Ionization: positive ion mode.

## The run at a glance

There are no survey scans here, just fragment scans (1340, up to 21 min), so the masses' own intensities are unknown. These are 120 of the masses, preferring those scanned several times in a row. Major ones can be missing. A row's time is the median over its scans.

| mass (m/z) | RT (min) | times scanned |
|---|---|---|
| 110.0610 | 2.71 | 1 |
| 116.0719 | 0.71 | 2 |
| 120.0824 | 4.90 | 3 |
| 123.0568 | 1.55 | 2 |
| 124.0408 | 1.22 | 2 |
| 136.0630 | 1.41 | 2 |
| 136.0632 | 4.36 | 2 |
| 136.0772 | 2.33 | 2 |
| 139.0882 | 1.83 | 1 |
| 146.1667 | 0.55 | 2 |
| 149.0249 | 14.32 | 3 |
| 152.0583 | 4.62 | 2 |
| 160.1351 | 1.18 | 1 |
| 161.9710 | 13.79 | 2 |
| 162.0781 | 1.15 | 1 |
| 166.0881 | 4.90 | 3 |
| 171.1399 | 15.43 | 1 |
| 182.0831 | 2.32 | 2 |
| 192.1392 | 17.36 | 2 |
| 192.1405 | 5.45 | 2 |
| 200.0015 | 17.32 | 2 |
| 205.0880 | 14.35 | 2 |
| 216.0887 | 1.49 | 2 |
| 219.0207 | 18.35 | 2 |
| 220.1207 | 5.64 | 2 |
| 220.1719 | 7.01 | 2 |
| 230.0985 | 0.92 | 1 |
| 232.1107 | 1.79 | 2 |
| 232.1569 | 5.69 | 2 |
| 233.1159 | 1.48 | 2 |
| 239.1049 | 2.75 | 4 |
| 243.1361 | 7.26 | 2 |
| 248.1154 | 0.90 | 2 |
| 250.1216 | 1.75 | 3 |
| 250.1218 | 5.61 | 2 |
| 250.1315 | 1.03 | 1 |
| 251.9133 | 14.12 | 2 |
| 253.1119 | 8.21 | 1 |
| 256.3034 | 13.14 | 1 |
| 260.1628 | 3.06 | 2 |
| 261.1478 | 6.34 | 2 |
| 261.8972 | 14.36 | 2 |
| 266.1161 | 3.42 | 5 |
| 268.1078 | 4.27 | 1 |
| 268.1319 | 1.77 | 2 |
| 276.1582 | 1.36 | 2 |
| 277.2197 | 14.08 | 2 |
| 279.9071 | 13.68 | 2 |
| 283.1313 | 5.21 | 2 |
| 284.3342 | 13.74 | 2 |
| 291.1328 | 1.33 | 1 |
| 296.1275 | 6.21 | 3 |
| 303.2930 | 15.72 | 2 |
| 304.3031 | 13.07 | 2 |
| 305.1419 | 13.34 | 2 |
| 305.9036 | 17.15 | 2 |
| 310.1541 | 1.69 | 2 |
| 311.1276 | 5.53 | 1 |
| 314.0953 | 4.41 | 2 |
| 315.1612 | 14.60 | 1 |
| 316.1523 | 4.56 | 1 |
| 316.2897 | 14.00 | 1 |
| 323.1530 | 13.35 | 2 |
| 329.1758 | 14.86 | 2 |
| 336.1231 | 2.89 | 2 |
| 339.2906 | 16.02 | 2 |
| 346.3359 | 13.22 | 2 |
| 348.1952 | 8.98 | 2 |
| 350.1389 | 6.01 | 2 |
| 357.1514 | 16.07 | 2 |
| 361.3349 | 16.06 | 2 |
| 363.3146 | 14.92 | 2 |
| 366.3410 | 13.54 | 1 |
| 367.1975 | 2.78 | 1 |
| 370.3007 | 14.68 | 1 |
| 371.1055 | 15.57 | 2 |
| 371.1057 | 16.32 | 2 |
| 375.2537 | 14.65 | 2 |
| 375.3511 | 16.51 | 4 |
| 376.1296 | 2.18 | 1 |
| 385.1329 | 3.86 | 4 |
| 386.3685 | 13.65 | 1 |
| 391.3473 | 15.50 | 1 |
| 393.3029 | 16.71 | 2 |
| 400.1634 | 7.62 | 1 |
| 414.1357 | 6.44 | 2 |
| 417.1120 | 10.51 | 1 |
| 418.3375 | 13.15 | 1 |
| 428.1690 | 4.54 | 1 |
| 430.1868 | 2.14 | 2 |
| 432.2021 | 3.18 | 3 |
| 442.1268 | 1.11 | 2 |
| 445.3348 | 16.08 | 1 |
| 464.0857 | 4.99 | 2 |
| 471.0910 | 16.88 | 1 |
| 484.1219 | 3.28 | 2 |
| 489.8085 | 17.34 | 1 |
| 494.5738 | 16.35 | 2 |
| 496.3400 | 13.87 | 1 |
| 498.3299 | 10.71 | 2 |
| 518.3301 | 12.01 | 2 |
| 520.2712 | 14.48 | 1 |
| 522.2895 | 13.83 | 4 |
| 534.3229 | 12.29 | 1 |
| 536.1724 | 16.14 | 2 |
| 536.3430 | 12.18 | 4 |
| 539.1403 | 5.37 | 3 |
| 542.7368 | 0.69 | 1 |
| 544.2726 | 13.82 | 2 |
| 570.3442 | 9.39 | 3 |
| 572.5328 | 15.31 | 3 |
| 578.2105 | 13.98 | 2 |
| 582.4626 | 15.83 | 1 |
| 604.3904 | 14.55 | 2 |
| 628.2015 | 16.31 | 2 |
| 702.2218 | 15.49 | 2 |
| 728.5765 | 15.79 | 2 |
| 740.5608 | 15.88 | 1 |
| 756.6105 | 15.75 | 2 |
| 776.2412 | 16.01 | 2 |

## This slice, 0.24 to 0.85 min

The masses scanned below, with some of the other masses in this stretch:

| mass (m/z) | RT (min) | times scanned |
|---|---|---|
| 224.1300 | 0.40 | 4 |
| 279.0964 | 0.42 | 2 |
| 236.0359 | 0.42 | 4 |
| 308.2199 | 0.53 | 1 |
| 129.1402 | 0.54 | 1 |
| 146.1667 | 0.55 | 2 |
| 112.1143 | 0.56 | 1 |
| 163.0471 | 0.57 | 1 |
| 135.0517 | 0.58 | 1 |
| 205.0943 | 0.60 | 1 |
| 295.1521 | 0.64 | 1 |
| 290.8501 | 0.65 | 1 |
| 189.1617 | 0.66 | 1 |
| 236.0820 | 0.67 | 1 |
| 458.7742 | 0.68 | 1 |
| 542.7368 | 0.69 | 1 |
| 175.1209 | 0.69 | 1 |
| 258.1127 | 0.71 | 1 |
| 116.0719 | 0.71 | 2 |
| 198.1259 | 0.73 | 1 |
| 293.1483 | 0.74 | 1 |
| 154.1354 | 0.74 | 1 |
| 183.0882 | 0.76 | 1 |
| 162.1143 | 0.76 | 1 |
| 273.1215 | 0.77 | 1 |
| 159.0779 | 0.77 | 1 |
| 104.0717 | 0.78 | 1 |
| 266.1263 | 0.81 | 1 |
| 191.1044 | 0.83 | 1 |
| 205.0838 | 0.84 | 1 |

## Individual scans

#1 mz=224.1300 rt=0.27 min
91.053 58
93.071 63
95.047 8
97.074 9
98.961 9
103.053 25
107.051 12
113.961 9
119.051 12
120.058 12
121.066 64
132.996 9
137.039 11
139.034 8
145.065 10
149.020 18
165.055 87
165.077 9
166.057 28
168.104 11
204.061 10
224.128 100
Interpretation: Ion formula C12H18NO3+; adduct and structure open. Confidence 0.95.
Peak formulas, by exact mass:
91.053 C7H7+
93.071 C7H9+
103.053 C8H7+
107.051 C7H7O+
119.051 C8H7O+
121.066 C8H9O+
145.065 C10H9O+
165.055 C9H9O3+
168.104 C9H14NO2+

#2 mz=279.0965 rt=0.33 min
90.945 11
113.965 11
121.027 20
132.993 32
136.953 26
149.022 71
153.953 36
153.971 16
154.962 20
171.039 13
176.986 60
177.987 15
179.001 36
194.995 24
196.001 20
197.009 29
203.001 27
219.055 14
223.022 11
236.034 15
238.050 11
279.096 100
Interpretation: Likely metal adduct ion. Confidence 0.58.

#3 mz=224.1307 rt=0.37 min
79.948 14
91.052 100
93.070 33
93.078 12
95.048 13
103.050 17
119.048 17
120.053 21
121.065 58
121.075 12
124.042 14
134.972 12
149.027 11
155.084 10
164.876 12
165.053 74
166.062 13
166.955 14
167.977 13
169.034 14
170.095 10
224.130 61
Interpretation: Ion formula probably C12H18NO3+.

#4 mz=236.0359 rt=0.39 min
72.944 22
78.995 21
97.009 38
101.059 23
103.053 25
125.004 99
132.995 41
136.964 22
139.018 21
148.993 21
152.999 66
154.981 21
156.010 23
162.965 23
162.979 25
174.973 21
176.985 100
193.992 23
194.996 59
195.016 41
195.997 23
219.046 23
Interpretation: Candidate ion formulas, none certain: C6H10N3O5S+ 0.09.

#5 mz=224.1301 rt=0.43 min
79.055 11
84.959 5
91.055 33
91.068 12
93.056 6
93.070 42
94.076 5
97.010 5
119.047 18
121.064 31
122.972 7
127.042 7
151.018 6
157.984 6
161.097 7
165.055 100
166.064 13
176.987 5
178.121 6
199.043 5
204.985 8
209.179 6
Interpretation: Ion formula C12H18NO3+; adduct and structure open. Confidence 0.99.
Peak formulas, by exact mass:
79.055 C6H7+
91.055 C7H7+
93.056 C3H9O3+
93.070 C7H9+
121.064 C8H9O+
161.097 C11H13O+
165.055 C9H9O3+
178.121 C11H16NO+

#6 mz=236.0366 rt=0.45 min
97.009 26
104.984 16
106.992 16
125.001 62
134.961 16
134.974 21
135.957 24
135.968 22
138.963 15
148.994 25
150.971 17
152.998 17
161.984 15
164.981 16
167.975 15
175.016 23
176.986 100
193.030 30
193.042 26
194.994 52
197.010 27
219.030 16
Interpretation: Mass differences fit HNCO to 193.030, C5H7NO3 to 106.992.

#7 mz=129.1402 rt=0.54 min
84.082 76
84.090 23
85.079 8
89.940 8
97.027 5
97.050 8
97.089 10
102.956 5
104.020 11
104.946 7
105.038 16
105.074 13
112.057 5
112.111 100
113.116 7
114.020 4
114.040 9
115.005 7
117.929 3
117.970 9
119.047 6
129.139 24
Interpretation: Ion C7H17N2+, likely [M+H]+ of C7H16N2; structure open. Confidence 0.93.
Peak formulas, by exact mass:
84.082 C5H10N+
112.111 C7H14N+
129.139 C7H17N2+ precursor
Ranked candidates for C7H16N2 [M+H]+:
1-Methylpyrrolidine-2-ethylamine, CN1CCCC1CCN 22%
(1-ethylpyrrolidin-2-yl)methanamine, CCN1CCCC1CN 4%
not listed 74%

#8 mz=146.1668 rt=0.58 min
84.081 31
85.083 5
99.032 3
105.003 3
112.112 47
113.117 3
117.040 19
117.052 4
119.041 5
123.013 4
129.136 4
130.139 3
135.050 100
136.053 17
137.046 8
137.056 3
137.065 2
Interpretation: Elutes with scan 7, and the two masses fit one molecule, C7H16N2, as [M+H]+ there and [M+NH4]+ here. So this ion is probably C7H20N3+.

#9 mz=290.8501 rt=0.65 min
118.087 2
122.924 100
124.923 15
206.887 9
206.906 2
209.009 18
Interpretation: Likely inorganic or metal-containing ion. Confidence 0.80.

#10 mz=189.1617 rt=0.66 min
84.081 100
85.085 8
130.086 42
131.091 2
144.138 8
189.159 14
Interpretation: Ion formula C9H21N2O2+; adduct and structure open. Confidence 1.00. Likely class: Carboxylic acids and derivatives.
Peak formulas, by exact mass:
84.081 C5H10N+
130.086 C6H12NO2+
144.138 C8H18NO+
189.159 C9H21N2O2+ precursor

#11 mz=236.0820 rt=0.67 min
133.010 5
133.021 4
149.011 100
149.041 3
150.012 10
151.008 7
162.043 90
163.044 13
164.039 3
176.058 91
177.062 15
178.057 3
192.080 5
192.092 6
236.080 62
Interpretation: Ion formula probably C9H15KN3O2+. Another ion of the same compound would help confirm this. Confidence 0.83.
Peak formulas, by exact mass:
149.011 C5H6KN2O+
162.043 C6H9KN3+
176.058 C7H11KN3+
192.092 C8H15KN3+
236.080 C9H15KN3O2+ precursor

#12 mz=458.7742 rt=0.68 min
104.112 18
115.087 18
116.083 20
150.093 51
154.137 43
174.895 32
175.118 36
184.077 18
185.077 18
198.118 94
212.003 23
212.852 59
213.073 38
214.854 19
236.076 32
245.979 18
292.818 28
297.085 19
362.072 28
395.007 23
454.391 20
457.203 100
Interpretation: Low-mass fragments fit 115.087 C5H11N2O+.

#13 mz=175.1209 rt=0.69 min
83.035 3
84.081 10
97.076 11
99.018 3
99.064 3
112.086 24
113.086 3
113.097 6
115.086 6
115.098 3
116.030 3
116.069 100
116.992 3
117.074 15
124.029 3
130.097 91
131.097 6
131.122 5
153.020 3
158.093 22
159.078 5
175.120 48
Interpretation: Likely Arginine, NC(N)=NCCCC(N)C(=O)O (C6H14N4O2, [M+H]+). Confidence 0.88. Likely class: Carboxylic acids and derivatives.
Peak formulas, by exact mass:
84.081 C5H10N+
97.076 C5H9N2+
112.086 C5H10N3+
115.086 C5H11N2O+
130.097 C5H12N3O+
158.093 C6H12N3O2+
175.120 C6H15N4O2+ precursor
Ranked candidates for C6H14N4O2 [M+H]+:
Arginine, NC(N)=NCCCC(N)C(=O)O 88%
not listed 12%

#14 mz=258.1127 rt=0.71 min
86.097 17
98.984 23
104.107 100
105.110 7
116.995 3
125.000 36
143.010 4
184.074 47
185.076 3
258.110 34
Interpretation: Glycero-3-phosphocholine, C8H21NO6P, [M]+, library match (level 2). SMILES C[N+](C)(C)CCOP(=O)(O)OCC(O)CO. (Lipids and lipid-like molecules / Glycerophospholipids).
Peak formulas, by exact mass:
86.097 C5H12N+
98.984 H4O4P+
104.107 C5H14NO+
125.000 C2H6O4P+
184.074 C5H15NO4P+
258.110 C8H21NO6P+ precursor

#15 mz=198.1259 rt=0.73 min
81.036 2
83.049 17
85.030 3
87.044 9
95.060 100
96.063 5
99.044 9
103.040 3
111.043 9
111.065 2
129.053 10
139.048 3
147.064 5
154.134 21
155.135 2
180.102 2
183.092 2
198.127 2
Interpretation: Ion formula C9H16N3O2+; adduct and structure open. Confidence 0.98.
Peak formulas, by exact mass:
83.049 C5H7O+
87.044 C4H7O2+
95.060 C5H7N2+
99.044 C5H7O2+
111.043 C6H7O2+
154.134 C8H16N3+
Ranked candidates for C9H15N3O2 [M+H]+:
Hercynine, C[N+](C)(C)C(Cc1cnc[nH]1)C(=O)[O-] 32%
not listed 68%

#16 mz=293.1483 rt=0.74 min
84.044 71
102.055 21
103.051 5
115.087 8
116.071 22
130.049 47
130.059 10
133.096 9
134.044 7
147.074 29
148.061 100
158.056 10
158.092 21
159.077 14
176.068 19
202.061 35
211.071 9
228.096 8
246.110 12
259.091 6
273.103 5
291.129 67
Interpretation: Low-mass fragments fit 116.071 C5H10NO2+, 115.087 C5H11N2O+, 102.055 C4H8NO2+.

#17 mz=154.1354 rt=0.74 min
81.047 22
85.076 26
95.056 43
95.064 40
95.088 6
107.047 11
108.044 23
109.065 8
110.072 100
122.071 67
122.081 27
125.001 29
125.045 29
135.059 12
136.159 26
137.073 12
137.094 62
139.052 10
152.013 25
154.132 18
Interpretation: Ion formula probably C8H16N3+. This scan alone may not settle the call. Some main peaks are unassigned, so the spectrum may be mixed.

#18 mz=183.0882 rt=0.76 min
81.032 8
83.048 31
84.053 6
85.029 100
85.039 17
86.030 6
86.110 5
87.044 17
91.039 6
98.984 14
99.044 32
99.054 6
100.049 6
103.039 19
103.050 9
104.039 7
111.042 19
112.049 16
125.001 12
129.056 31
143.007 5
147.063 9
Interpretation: [M+H]+ of C6H14O6; a weak lead is Mannitol, OCC(O)C(O)C(O)C(O)CO or something close to it. Confidence 0.57. Likely class: Organooxygen compounds.
Peak formulas, by exact mass:
81.032 C5H5O+
83.048 C5H7O+
85.029 C4H5O2+
87.044 C4H7O2+
91.039 C3H7O3+
99.044 C5H7O2+
103.039 C4H7O3+
129.056 C6H9O3+

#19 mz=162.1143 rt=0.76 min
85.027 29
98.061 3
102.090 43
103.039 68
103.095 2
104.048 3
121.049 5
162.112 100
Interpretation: Ion formula C7H16NO3+; adduct and structure open. Confidence 1.00. Likely class: Organonitrogen compounds.
Peak formulas, by exact mass:
85.027 C4H5O2+
98.061 C5H8NO+
102.090 C5H12NO+
103.039 C4H7O3+
162.112 C7H16NO3+ precursor

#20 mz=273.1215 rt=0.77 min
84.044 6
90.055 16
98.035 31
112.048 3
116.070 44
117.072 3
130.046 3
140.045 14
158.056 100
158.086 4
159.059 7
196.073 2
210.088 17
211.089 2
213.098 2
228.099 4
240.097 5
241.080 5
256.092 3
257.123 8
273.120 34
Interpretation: Ion C10H17N4O5+, likely [M+H]+ of C10H16N4O5; structure open. Confidence 0.88. Likely class: Carboxylic acids and derivatives.
Peak formulas, by exact mass:
84.044 C4H6NO+
90.055 C3H8NO2+
98.035 C3H4N3O+
116.070 C5H10NO2+
140.045 C5H6N3O2+
158.056 C5H8N3O3+
210.088 C9H12N3O3+
228.099 C9H14N3O4+
273.120 C10H17N4O5+ precursor
Ranked candidates for C10H16N4O5 [M+H]+:
NC(CCCN=C1NC(=O)C(CC(=O)O)N1)C(=O)O (in silico) 21%
not listed 79%

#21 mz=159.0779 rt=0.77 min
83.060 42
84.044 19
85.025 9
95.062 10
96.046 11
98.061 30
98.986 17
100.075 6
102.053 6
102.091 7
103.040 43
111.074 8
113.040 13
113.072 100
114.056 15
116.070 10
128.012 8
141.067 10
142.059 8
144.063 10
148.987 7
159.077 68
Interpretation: Ion formula C6H11N2O3+; adduct and structure open. Confidence 0.99. Likely class: Carboxylic acids and derivatives.
Peak formulas, by exact mass:
83.060 C4H7N2+
84.044 C4H6NO+
95.062 C5H7N2+
96.046 C5H6NO+
98.061 C5H8NO+
100.075 C5H10NO+
103.040 C4H7O3+
113.072 C5H9N2O+
114.056 C5H8NO2+
116.070 C5H10NO2+
141.067 C6H9N2O2+
159.077 C6H11N2O3+ precursor

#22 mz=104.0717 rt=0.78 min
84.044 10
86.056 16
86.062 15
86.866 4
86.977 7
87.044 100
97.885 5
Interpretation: Ion formula C4H10NO2+; adduct and structure open. Confidence 1.00.
Peak formulas, by exact mass:
87.044 C4H7O2+

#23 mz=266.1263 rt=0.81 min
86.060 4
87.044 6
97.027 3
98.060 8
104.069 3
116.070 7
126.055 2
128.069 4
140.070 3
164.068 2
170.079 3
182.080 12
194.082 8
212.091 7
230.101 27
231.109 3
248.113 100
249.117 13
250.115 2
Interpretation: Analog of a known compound (O=CC(NCC(O)C(O)CO)C(O)C(O)C(O)CO); mass difference -18.0106, -H2O. That gives C10H20NO7+. Probably water lost: an anhydro form, or an in-source dehydration ion of the same compound; the site is not known. The scaffold is a hypothesis.
Peak formulas, by exact mass:
86.060 C4H8NO+
87.044 C4H7O2+
97.027 C5H5O2+
98.060 C5H8NO+
104.069 C4H10NO2+
116.070 C5H10NO2+
126.055 C6H8NO2+
140.070 C7H10NO2+
170.079 C8H12NO3+
182.080 C9H12NO3+
194.082 C10H12NO3+
212.091 C10H14NO4+
230.101 C10H16NO5+
248.113 C10H18NO6+

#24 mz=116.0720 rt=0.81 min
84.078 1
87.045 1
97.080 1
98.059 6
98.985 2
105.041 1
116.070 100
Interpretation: Ion C5H10NO2+, likely [M+H]+ of C5H9NO2; structure open. Confidence 0.90.
Peak formulas, by exact mass:
87.045 C4H7O2+
98.059 C5H8NO+
116.070 C5H10NO2+ precursor

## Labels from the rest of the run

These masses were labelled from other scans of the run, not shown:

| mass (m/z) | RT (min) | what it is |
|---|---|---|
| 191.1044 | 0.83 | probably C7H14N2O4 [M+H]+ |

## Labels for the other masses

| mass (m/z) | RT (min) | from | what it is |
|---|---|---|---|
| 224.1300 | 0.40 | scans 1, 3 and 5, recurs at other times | C12H18NO3+ (perhaps background, or a peak's tail) |
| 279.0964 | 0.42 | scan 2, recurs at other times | probably a metal adduct ion (perhaps background, or a peak's tail) |
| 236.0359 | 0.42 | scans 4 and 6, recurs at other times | not assigned (perhaps background, or a peak's tail) |
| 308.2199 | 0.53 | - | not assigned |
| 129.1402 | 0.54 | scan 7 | probably C7H16N2 [M+H]+ |
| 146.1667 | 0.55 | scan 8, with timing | probably [M+NH4]+ of the molecule that gives 129.1402 (C7H16N2) |
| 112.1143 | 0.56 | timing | probably [M+H-NH3]+ of the molecule that gives 129.1402 (C7H16N2) |
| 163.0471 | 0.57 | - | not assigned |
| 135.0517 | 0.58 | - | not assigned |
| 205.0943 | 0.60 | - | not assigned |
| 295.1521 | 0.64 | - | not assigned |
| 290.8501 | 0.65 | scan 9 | probably an inorganic or metal-containing ion |
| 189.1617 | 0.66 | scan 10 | C9H21N2O2+ |
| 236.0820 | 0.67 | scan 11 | tentatively C9H15KN3O2+ |
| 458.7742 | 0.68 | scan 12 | not assigned |
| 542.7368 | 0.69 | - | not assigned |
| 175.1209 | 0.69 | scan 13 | likely Arginine, C6H14N4O2 [M+H]+ |
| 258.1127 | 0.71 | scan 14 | putatively Glycero-3-phosphocholine, C8H21NO6P [M]+ |
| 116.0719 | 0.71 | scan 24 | probably C5H9NO2 [M+H]+ |
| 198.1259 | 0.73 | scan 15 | C9H16N3O2+ |
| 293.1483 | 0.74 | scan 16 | not assigned |
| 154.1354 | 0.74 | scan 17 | tentatively C8H16N3+ (the spectrum may be mixed) |
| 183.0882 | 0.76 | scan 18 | tentatively Mannitol or an isomer, C6H14O6 [M+H]+ |
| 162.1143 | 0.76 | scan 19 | C7H16NO3+ |
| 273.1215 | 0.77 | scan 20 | probably C10H16N4O5 [M+H]+ |
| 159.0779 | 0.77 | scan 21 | C6H11N2O3+ |
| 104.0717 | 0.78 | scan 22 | C4H10NO2+ |
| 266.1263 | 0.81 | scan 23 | C10H20NO7+ |
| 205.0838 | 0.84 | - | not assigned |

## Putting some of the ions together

- At 0.54 min, 3 masses probably come from one molecule, C7H16N2: 129.1402 [M+H]+, 146.1667 [M+NH4]+ and 112.1143 [M+H-NH3]+.